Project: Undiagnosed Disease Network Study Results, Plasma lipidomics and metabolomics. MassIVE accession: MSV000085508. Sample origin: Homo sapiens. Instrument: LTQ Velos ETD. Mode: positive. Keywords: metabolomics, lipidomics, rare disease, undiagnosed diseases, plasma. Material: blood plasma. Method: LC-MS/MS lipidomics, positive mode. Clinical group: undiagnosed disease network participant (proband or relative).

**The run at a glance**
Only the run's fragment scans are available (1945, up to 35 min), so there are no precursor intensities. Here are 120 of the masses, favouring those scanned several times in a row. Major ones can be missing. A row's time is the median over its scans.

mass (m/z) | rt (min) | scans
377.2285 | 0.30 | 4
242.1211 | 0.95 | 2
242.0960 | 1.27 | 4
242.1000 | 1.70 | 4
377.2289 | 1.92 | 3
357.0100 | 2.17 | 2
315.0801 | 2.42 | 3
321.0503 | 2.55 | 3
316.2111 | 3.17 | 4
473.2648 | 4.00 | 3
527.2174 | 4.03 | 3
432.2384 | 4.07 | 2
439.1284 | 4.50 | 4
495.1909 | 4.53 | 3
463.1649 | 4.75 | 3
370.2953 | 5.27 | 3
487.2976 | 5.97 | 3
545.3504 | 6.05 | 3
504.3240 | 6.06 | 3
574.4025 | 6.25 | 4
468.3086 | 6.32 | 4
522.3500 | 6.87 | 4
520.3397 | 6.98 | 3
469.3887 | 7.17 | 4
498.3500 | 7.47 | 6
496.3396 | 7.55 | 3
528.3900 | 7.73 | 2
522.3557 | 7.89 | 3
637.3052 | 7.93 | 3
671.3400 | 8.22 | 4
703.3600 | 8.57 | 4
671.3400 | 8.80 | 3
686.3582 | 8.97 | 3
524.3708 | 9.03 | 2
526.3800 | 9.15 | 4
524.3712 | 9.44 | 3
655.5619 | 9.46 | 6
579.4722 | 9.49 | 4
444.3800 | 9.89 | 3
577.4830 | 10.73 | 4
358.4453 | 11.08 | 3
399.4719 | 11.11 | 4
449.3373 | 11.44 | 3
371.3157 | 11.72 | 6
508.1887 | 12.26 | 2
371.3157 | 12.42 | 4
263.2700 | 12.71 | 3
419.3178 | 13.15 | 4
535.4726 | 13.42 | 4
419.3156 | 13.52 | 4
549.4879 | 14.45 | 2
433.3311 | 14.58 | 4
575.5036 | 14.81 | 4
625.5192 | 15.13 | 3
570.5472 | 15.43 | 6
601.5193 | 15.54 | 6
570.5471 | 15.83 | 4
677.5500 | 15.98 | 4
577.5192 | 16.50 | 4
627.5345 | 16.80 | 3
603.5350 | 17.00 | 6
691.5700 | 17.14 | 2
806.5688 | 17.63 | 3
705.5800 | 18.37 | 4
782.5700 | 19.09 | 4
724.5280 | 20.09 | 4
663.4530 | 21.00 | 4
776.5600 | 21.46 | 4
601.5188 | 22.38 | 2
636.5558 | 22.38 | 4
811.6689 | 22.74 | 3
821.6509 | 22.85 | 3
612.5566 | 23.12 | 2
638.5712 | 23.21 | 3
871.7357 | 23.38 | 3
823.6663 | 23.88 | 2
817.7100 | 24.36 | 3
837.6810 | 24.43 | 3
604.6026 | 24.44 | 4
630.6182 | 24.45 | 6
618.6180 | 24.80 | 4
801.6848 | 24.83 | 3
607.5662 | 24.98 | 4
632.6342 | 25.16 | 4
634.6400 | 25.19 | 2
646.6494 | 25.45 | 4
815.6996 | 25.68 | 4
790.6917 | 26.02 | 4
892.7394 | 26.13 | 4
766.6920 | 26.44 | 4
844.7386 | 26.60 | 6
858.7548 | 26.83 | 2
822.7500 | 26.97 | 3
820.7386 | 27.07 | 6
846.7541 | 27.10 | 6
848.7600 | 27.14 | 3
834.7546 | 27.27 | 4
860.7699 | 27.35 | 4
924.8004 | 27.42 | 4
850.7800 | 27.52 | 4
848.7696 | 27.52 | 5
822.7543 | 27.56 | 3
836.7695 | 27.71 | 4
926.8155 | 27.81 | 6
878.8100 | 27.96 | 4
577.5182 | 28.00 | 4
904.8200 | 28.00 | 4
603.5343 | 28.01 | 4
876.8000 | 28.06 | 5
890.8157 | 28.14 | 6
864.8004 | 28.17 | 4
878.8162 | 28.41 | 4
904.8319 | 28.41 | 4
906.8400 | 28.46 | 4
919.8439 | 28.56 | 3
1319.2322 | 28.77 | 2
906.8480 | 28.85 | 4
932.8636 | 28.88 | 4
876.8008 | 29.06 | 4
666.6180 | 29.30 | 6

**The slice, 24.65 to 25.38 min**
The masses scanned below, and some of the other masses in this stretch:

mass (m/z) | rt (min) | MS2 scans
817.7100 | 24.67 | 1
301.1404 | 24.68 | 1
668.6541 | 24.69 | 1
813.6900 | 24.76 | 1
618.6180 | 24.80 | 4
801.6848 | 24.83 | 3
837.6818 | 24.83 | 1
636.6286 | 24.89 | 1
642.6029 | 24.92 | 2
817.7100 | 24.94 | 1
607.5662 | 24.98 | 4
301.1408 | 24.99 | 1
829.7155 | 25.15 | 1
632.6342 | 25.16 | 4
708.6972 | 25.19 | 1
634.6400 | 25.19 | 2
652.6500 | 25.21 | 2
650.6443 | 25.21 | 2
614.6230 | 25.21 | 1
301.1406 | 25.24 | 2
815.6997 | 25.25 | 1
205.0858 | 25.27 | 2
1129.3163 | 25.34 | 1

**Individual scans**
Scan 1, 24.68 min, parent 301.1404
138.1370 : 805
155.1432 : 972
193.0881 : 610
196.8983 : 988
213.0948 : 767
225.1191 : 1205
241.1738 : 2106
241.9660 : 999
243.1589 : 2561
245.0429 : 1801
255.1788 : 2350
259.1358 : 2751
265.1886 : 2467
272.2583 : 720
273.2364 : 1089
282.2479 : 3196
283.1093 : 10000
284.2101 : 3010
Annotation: Tentative composition C16H22NaO4+. Another ion of the same compound would help confirm this. Some main peaks are unassigned, so the spectrum may be mixed.

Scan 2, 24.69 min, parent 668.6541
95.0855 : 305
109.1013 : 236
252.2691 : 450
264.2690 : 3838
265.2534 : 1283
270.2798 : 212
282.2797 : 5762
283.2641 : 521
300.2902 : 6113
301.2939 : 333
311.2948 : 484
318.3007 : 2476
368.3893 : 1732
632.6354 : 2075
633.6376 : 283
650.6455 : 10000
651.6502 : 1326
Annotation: Likely the lipid Cer 42:0;O3 (C42H85NO4, [M+H]+). (p = 0.71).
Peak assignments: 252.2691: C17H34N+; 264.2690: C18H34N+; 265.2534: C18H33O+; 282.2797: C18H36NO+; 283.2641: C18H35O2+; 300.2902: C18H38NO2+; 311.2948: C20H39O2+; 318.3007: C18H40NO3+; 368.3893: C24H50NO+; 632.6354: C42H82NO2+ loss of 2 H2O; 650.6455: C42H84NO3+ loss of H2O

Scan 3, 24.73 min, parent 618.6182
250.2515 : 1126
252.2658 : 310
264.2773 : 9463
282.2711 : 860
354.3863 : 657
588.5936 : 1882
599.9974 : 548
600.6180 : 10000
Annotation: Ion formula C41H80NO2+; adduct and structure open. A better scan would help confirm this. Some main peaks are unassigned, so the spectrum may be mixed.

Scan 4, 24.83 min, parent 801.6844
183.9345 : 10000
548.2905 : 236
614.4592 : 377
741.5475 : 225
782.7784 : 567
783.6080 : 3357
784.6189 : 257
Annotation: Tentative composition C46H94N2O6P+. Some main peaks are unassigned, so the spectrum may be mixed.

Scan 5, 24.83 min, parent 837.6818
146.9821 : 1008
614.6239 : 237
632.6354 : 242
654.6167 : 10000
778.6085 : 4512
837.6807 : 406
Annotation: Likely the lipid SM 42:1;O2 (C47H95N2O6P, [M+Na]+). (p = 0.83).
Peak assignments: 146.9821: C2H5NaO4P+; 778.6085: C44H86NNaO6P+ loss of C3H9N; 837.6807: precursor

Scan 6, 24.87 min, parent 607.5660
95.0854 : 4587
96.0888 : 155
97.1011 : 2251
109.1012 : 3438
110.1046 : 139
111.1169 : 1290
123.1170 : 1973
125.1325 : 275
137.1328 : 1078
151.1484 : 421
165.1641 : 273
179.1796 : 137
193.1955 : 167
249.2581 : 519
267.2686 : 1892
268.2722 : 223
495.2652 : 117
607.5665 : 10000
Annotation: Ion formula C39H75O4+; adduct and structure open. (p = 1.00). Class: Glycerolipids.
Peak assignments: 95.0854: C7H11+; 97.1011: C7H13+; 109.1012: C8H13+; 111.1169: C8H15+; 123.1170: C9H15+; 125.1325: C9H17+; 137.1328: C10H17+; 151.1484: C11H19+; 165.1641: C12H21+; 249.2581: C18H33+; 267.2686: C18H35O+; 607.5665: precursor

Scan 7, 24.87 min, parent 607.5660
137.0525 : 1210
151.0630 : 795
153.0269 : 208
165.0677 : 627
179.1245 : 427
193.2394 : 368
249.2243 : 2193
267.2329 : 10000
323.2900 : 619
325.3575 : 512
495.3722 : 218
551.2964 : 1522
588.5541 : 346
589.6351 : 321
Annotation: Ion formula C39H75O4+; adduct and structure open. A better scan would help confirm this. (p = 0.98).
Peak assignments: 267.2329: C17H31O2+

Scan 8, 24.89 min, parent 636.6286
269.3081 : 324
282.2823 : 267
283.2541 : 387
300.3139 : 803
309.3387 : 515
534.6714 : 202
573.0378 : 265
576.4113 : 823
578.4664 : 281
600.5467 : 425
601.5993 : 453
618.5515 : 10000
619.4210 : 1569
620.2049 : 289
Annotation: Tentative composition C41H82NO3+. A better scan would help confirm this. Some main peaks are unassigned, so the spectrum may be mixed.

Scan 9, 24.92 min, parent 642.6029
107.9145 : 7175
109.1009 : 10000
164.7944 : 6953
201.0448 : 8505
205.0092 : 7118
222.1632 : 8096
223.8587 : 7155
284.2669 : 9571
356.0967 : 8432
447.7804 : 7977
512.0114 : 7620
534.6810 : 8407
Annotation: Tentative composition C39H80NO5+.

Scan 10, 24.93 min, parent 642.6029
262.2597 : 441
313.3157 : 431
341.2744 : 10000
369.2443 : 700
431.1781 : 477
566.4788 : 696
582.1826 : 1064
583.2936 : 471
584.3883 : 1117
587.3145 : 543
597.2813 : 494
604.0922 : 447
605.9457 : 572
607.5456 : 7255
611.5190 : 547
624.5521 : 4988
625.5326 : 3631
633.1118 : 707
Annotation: Tentative composition C39H80NO5+.

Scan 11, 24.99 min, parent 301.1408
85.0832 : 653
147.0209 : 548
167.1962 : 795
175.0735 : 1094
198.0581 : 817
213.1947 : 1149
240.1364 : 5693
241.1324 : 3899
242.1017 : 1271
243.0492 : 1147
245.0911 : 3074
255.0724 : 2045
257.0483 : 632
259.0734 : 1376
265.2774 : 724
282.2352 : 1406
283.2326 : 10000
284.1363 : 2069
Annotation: Ion formula C16H22NaO4+; adduct and structure open. Another ion of the same compound would help confirm this. Some main peaks are unassigned, so the spectrum may be mixed.

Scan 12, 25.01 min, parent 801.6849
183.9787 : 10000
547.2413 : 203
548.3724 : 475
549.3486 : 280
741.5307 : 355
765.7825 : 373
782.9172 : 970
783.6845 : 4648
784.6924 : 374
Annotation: Tentative composition C46H94N2O6P+. A better scan would help confirm this.

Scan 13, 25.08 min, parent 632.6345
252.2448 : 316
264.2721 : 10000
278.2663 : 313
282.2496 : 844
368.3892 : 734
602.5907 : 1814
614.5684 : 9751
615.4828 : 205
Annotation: Tentative composition C42H82NO2+. A better scan would help confirm this. Some main peaks are unassigned, so the spectrum may be mixed.

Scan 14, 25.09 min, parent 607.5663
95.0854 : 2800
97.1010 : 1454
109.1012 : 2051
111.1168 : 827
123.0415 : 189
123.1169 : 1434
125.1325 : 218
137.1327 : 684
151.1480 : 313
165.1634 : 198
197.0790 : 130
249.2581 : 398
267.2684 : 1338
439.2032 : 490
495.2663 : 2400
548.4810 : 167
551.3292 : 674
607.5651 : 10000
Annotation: C39H75O4+; most likely C39H76O5 as [M+H-H2O]+. No structure assigned. (p = 0.76).
Peak assignments: 95.0854: C7H11+; 97.1010: C7H13+; 109.1012: C8H13+; 111.1168: C8H15+; 123.1169: C9H15+; 125.1325: C9H17+; 137.1327: C10H17+; 151.1480: C11H19+; 165.1634: C12H21+; 249.2581: C18H33+; 267.2684: C18H35O+; 607.5651: precursor

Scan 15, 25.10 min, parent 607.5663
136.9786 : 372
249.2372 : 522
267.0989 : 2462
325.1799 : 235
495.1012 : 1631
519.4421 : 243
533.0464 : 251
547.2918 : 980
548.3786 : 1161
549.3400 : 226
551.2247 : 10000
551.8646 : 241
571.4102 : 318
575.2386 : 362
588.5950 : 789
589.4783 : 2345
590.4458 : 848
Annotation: Ion formula C39H75O4+; adduct and structure open. A better scan would help confirm this.

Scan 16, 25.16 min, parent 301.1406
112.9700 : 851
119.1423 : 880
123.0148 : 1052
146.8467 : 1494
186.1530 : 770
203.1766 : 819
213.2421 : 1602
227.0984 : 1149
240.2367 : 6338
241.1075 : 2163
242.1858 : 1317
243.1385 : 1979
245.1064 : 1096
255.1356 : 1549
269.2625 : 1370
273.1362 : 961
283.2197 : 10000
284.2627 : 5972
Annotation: Ion formula C16H22NaO4+; adduct and structure open. Another ion of the same compound would help confirm this. Some main peaks are unassigned, so the spectrum may be mixed.

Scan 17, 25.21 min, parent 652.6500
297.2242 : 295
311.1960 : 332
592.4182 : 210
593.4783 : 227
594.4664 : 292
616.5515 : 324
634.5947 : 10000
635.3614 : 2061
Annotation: Tentative composition C42H84NO3+. What was isolated is the M+2 isotope of that ion.

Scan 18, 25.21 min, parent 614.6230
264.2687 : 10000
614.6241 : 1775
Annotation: A weak lead: Cer 42:1;O2, C42H83NO3, [M+H-2H2O]+. (p = 0.59).
Peak assignments: 264.2687: C18H34N+; 614.6241: precursor

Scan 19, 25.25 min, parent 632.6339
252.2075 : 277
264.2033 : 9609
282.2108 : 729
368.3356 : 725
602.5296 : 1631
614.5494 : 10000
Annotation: Elutes with scan 18, and the two masses fit one molecule, C42H83NO3, as [M+H-2H2O]+ there and [M+H-H2O]+ here. That would make the ion C42H82NO2+.

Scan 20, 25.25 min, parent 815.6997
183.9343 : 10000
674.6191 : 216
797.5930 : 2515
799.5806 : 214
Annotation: Tentative composition C47H96N2O6P+. A better scan would help confirm this. Some main peaks are unassigned, so the spectrum may be mixed.

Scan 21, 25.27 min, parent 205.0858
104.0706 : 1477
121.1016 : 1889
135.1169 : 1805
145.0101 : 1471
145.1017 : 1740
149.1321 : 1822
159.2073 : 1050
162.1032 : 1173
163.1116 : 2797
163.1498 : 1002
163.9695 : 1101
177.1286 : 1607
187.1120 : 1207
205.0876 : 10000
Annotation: Tentative composition C12H13O3+. A better scan would help confirm this.

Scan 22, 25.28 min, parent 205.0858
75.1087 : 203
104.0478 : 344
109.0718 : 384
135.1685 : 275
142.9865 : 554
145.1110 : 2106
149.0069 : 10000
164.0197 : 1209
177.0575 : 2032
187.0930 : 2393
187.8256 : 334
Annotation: Tentative composition C12H13O3+. A better scan would help confirm this. Some main peaks are unassigned, so the spectrum may be mixed.

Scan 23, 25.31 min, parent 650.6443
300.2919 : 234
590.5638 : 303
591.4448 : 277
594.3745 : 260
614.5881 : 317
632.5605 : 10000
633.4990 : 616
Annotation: Tentative composition C42H84NO3+. Another ion of the same compound would help confirm this. Some main peaks are unassigned, so the spectrum may be mixed.

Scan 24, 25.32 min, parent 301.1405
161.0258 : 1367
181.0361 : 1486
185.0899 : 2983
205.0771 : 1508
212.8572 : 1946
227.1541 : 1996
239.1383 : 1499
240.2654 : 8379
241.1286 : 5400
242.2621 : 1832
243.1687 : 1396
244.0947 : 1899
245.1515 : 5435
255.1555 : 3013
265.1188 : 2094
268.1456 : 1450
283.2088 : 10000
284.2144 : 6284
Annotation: Ion formula C16H22NaO4+; adduct and structure open. Another ion of the same compound would help confirm this. Some main peaks are unassigned, so the spectrum may be mixed.

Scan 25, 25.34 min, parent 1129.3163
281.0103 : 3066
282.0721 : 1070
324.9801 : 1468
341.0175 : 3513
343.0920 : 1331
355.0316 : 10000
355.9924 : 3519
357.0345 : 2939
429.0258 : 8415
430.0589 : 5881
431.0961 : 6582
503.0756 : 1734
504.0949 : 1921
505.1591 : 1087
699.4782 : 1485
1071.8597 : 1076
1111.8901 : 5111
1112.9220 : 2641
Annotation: Likely siloxane background ion. A better scan would help confirm this. (p = 0.93)

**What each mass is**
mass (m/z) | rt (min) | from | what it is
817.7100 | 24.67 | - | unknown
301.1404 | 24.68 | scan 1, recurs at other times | tentatively C16H22NaO4+ (the spectrum may be mixed) (perhaps background, or a peak's tail)
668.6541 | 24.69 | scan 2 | likely Cer 42:0;O3, C42H85NO4 [M+H]+
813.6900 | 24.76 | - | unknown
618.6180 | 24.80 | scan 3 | probably C41H80NO2+ (the spectrum may be mixed)
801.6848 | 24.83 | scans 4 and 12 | tentatively C46H94N2O6P+ (the spectrum may be mixed)
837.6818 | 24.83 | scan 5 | likely SM 42:1;O2, C47H95N2O6P [M+Na]+
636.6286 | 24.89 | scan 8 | tentatively C41H82NO3+ (the spectrum may be mixed)
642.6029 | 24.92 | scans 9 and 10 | tentatively C39H80NO5+
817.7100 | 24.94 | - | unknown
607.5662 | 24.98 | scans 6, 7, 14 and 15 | probably C39H76O5 [M+H-H2O]+
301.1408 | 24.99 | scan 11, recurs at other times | probably C16H22NaO4+ (the spectrum may be mixed) (perhaps background, or a peak's tail)
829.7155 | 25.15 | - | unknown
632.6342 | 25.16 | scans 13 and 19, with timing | probably [M+H-H2O]+ of the molecule that gives 614.6230 (tentatively Cer 42:1;O2)
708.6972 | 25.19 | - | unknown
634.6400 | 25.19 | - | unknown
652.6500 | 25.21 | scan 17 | perhaps an isotope peak of C42H84NO3+
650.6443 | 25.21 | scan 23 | tentatively C42H84NO3+ (the spectrum may be mixed)
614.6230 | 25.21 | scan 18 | tentatively Cer 42:1;O2, C42H83NO3 [M+H-2H2O]+
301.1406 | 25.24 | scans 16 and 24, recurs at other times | probably C16H22NaO4+ (the spectrum may be mixed) (perhaps background, or a peak's tail)
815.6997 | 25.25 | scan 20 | tentatively C47H96N2O6P+ (the spectrum may be mixed)
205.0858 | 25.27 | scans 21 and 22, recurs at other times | tentatively C12H13O3+ (perhaps background, or a peak's tail)
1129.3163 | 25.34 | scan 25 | probably a siloxane background ion

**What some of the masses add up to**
- At 25.21 min, 2 masses probably come from one molecule, tentatively Cer 42:1;O2 (C42H83NO3): 614.6230 [M+H-2H2O]+ and 632.6342 [M+H-H2O]+.